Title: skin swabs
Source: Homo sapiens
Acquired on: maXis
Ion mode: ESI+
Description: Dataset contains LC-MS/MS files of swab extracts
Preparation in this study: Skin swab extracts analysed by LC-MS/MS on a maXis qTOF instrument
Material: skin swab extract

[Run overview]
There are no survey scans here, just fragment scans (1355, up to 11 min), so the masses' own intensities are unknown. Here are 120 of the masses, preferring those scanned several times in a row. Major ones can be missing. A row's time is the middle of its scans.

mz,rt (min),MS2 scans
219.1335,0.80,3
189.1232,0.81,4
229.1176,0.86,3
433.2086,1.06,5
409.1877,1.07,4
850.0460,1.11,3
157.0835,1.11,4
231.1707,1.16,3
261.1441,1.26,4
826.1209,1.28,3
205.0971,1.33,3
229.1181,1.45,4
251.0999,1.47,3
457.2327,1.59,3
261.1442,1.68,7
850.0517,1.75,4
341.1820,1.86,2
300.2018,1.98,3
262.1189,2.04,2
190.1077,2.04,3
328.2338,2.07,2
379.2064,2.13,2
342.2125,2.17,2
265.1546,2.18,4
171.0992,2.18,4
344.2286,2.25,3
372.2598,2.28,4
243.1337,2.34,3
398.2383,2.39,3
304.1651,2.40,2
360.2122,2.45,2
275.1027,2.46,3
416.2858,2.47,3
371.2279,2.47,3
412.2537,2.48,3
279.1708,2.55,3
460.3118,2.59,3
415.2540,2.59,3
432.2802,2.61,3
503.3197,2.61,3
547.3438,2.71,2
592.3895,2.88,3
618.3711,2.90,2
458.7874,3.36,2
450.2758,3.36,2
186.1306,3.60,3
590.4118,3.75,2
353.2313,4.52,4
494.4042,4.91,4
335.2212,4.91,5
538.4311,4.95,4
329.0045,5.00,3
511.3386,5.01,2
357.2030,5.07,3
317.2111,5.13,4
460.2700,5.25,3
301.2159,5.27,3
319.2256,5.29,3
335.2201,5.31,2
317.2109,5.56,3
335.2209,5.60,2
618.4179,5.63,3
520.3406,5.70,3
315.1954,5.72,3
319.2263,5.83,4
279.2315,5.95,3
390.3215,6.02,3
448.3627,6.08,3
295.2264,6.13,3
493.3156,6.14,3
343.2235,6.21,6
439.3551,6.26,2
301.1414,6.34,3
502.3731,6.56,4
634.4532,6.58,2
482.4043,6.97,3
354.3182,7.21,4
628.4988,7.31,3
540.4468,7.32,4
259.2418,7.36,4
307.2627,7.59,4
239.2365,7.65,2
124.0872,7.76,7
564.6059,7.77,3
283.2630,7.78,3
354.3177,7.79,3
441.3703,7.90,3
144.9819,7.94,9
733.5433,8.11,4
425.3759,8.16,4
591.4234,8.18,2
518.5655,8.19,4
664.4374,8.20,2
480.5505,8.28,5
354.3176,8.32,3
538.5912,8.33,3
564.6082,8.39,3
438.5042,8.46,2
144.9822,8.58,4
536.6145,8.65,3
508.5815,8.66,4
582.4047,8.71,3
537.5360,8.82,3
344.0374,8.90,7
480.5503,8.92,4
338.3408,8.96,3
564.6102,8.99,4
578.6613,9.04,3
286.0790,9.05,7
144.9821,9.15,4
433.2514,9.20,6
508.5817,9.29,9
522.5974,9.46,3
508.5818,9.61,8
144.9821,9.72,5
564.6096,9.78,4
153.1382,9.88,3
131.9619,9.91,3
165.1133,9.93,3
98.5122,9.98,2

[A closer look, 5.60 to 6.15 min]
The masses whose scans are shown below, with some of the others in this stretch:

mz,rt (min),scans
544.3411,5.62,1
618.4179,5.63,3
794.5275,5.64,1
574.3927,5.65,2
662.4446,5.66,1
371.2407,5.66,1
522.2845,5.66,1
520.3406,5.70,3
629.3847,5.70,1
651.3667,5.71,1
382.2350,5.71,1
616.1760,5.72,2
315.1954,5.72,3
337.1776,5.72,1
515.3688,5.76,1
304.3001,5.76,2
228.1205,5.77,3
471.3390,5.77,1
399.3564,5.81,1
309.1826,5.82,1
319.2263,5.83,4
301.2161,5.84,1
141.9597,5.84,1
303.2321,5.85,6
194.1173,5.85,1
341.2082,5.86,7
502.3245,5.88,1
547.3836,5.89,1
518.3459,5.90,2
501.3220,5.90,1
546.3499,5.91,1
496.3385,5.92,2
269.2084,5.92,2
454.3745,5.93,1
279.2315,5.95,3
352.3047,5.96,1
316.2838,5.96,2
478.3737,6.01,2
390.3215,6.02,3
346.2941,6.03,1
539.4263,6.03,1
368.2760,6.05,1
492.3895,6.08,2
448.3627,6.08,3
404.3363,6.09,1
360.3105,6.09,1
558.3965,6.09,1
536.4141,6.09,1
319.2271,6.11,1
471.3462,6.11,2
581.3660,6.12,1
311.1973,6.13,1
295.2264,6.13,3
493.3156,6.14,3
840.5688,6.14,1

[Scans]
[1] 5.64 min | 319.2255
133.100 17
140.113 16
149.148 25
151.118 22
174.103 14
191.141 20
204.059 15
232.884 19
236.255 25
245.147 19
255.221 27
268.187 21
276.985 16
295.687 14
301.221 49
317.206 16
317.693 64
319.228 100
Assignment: Ion formula probably C20H31O3+. This scan alone may not settle the call. Much of the strong signal is not assigned to this ion.

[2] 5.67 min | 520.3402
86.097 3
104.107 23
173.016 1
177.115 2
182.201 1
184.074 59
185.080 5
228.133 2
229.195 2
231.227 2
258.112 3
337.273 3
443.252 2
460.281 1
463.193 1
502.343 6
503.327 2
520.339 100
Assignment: Fragment formulas: 337.273 C21H37O3+, 104.107 C5H14NO+, 86.097 C5H12N+. [M+H]+ of LPC 18:2, C26H50NO7P (rule-based lipid annotation). The chain is known only by its carbons and double bonds.

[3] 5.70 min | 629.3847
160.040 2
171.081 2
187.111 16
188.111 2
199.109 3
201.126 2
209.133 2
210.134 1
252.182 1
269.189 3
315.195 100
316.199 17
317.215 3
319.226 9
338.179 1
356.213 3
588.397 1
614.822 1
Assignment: Assigned ions: 319.226 C20H31O3+, 315.195 C20H27O3+, 187.111 C13H15O+. Ion formula C40H53O6+; adduct and structure open. Likely class: Prenol lipids.

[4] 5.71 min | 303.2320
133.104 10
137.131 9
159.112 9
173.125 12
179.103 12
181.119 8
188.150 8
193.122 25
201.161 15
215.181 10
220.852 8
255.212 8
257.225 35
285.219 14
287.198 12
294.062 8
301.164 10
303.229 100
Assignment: Losses from the precursor: H2O to 285.219, CH2O2 to 257.225. Fragment formulas: 287.198 C19H27O2+, 285.219 C20H29O+, 257.225 C19H29+, 215.181 C16H23+, 201.161 C15H21+, 193.122 C12H17O2+. Ion formula C20H31O2+; adduct and structure open.

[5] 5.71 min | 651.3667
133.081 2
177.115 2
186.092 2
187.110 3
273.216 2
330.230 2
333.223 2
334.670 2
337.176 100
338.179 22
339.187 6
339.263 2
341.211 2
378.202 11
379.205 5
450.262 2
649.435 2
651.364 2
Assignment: Ion formula C40H52NaO6+; adduct and structure open. Likely class: Prenol lipids.

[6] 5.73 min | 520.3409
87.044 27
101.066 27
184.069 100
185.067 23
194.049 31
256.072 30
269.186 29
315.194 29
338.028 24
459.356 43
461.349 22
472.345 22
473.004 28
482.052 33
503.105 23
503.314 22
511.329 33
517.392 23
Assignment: Losses from the precursor: NH3 to 503.314. Ion formula C26H51NO7P+; adduct and structure open. This scan alone may not settle the call.

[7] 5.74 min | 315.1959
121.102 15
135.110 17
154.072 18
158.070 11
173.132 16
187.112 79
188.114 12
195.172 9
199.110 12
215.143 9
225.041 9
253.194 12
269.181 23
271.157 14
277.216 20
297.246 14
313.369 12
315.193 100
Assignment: Fragments: 187.112 C13H15O+, 173.132 C13H17+, 121.102 C9H13+. Ion formula probably C20H27O3+.

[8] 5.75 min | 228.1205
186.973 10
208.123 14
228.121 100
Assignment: Ion formula probably C9H19NNaO4+. Another ion of the same compound would help confirm this.

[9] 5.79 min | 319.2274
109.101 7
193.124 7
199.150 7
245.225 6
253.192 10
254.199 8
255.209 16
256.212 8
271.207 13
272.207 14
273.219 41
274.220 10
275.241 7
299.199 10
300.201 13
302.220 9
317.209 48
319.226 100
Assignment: Losses from the precursor: CH2O2 to 273.219, CH2O2 + H2O to 255.209, C2H2O3 to 245.225. Peaks explained: 273.219 C19H29O+, 271.207 C19H27O+, 255.209 C19H27+, 253.192 C19H25+, 193.124 C12H17O2+, 109.101 C8H13+. Ion formula C20H31O3+; adduct and structure open.

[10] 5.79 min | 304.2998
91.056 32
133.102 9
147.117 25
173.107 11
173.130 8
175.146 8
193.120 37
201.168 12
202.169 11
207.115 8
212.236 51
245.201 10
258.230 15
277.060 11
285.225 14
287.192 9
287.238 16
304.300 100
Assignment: Assigned ions: 212.236 C14H30N+, 175.146 C13H19+, 147.117 C11H15+, 133.102 C10H13+, 91.056 C7H7+. Ion formula C21H38N+; adduct and structure open.

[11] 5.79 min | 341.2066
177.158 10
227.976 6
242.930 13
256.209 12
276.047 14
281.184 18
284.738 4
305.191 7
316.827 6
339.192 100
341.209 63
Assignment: Losses from the precursor: C2H4O2 to 281.184. Ion formula C20H30NaO3+; adduct and structure open. Another ion of the same compound would help confirm this.

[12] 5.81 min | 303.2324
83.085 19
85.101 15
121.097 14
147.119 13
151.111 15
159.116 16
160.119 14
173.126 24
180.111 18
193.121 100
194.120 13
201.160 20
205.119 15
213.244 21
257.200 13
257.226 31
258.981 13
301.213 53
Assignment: Losses from the precursor: CH2O2 to 257.226. Fragments: 257.226 C19H29+, 193.121 C12H17O2+, 159.116 C12H15+, 151.111 C10H15O+, 85.101 C6H13+, 83.085 C6H11+. Ion formula probably C20H31O2+.

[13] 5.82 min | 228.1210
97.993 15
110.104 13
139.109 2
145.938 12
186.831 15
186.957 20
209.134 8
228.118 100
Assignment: Ion formula probably C9H19NNaO4+. Another ion of the same compound would help confirm this.

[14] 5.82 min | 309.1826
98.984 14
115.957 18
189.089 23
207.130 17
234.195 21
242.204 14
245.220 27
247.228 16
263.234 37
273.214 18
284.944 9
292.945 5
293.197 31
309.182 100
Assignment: Ion formula probably C19H26NaO2+. Another ion of the same compound would help confirm this.

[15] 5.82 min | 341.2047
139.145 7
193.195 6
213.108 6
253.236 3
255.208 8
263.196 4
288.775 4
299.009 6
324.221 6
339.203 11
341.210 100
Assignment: Ion formula probably C20H30NaO3+. This scan alone may not settle the call.

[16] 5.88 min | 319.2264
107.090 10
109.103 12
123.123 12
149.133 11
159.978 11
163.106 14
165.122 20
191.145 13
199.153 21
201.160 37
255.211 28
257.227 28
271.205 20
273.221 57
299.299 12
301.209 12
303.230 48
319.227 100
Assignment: Losses from the precursor: CH2O2 to 273.221, CH2O2 + H2O to 255.211. Fragments: 273.221 C19H29O+, 271.205 C19H27O+, 257.227 C19H29+, 255.211 C19H27+, 191.145 C13H19O+, 109.103 C8H13+. Ion C20H31O3+, likely [M+H]+ of C20H30O3; structure open.

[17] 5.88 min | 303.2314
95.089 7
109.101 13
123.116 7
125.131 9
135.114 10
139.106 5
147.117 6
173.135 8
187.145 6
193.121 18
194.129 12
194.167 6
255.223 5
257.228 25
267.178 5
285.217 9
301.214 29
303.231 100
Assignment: Losses from the precursor: CH2O2 to 257.228. Peaks explained: 257.228 C19H29+, 193.121 C12H17O2+, 109.101 C8H13+. Ion formula C20H31O2+; adduct and structure open.

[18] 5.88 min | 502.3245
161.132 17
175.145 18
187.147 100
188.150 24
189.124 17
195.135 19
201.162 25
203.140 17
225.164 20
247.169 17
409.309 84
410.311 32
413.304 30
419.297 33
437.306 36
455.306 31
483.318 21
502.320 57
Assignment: Ion formula probably C30H45O6+. What was isolated is the M+1 isotope of that ion.

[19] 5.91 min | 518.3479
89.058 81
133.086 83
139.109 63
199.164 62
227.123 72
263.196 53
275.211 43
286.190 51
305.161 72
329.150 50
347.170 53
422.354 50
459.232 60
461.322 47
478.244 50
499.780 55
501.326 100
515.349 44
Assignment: Ion formula probably C30H48NO6+. Another ion of the same compound would help confirm this.

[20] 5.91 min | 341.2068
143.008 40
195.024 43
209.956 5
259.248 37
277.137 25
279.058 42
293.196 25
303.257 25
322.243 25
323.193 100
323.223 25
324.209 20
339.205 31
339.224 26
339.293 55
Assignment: Elutes with scan 16, and together they fit one molecule, C20H30O3, as [M+H]+ there and [M+Na]+ here. The ion is then C20H30NaO3+.

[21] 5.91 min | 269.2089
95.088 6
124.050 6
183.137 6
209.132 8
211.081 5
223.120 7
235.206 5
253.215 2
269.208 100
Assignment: Ion formula probably C16H29O3+. This scan alone may not settle the call.

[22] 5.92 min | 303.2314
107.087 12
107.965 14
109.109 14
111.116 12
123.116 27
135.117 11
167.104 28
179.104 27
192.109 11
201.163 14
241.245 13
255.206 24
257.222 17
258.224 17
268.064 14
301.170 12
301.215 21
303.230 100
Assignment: Fragments: 201.163 C15H21+, 179.104 C11H15O2+, 135.117 C10H15+, 123.116 C9H15+, 111.116 C8H15+, 107.087 C8H11+. Ion formula probably C20H31O2+.

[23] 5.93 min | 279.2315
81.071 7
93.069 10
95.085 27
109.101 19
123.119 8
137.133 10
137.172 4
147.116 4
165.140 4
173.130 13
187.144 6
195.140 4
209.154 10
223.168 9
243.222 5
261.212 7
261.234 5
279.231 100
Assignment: Losses from the precursor: C4H8 to 223.168. Ion formula C18H31O2+; adduct and structure open.

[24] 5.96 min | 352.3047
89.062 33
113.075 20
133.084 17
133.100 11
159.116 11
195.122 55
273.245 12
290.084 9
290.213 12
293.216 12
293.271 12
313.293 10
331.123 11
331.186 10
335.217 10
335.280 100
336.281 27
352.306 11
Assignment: Losses from the precursor: NH3 to 335.280. Peaks explained: 335.280 C18H39O5+, 273.245 C16H33O3+, 195.122 C8H19O5+. Tentatively 2-[2-[2-(2-decoxyethoxy)ethoxy]ethoxy]ethanol, CCCCCCCCCCOCCOCCOCCOCCO or a related isomer (C18H38O5, [M+NH4]+).

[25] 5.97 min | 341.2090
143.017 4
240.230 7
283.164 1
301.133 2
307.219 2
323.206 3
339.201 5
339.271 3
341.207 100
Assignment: Comes out with scan 16, and together they fit one molecule, C20H30O3, as [M+H]+ there and [M+Na]+ here. The ion is then C20H30NaO3+.

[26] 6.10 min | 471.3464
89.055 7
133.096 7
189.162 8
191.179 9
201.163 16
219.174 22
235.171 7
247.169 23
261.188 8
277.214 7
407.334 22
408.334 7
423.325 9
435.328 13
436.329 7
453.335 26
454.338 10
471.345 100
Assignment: Ion formula C30H47O4+; adduct and structure open.

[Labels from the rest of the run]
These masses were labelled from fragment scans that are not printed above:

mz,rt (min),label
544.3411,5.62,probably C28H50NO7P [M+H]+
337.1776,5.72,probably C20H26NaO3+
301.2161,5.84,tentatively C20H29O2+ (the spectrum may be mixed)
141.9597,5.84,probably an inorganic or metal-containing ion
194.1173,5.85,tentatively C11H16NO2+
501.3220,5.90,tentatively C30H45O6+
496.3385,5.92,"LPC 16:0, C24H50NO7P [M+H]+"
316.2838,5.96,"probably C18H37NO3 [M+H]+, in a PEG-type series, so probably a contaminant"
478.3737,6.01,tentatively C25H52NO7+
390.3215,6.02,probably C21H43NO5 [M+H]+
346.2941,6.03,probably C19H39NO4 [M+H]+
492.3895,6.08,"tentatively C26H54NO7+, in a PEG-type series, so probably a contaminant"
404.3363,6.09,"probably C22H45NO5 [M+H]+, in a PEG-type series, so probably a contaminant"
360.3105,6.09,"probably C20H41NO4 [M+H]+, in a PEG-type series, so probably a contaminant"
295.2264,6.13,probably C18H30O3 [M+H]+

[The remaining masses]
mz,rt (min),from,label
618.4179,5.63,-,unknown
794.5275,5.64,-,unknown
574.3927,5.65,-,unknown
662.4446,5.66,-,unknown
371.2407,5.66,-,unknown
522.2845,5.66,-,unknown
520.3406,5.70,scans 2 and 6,"LPC 18:2, C26H50NO7P [M+H]+"
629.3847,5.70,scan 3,C40H53O6+
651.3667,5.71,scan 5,C40H52NaO6+
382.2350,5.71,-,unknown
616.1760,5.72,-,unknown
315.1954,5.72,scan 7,tentatively C20H27O3+
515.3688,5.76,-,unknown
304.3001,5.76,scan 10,probably C21H38N+
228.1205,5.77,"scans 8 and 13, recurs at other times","tentatively C9H19NNaO4+ (perhaps background, or a peak's tail)"
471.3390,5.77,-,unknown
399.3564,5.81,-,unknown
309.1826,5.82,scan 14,tentatively C19H26NaO2+
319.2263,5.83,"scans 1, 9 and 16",probably C20H30O3 [M+H]+
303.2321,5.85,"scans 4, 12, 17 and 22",probably C20H31O2+
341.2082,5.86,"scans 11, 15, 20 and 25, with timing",probably [M+Na]+ of the molecule that gives 319.2263 (C20H30O3)
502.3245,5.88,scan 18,perhaps an isotope peak of C30H45O6+
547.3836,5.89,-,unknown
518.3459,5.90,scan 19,tentatively C30H48NO6+
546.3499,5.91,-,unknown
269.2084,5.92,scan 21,tentatively C16H29O3+
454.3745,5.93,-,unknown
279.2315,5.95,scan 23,C18H31O2+
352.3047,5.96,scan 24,"tentatively 2-[2-[2-(2-decoxyethoxy)ethoxy]ethoxy]ethanol or an isomer, C18H38O5 [M+NH4]+, usually a lab contaminant"
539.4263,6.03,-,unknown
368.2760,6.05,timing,probably [M+Na]+ of the molecule that gives 346.2941 (C19H39NO4)
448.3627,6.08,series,"likely a PEG-type polymer or detergent, one of a series 44.026 Da apart in neutral mass"
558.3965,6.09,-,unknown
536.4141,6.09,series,"likely a PEG-type polymer or detergent, one of a series 44.026 Da apart in neutral mass"
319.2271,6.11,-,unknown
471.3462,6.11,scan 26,C30H47O4+
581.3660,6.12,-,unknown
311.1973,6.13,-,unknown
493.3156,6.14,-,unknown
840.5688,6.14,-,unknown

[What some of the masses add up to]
- At 5.83 min, 2 masses probably come from one molecule, C20H30O3: 319.2263 [M+H]+ and 341.2082 [M+Na]+.
- At 6.03 min, 2 masses probably come from one molecule, C19H39NO4: 346.2941 [M+H]+ and 368.2760 [M+Na]+.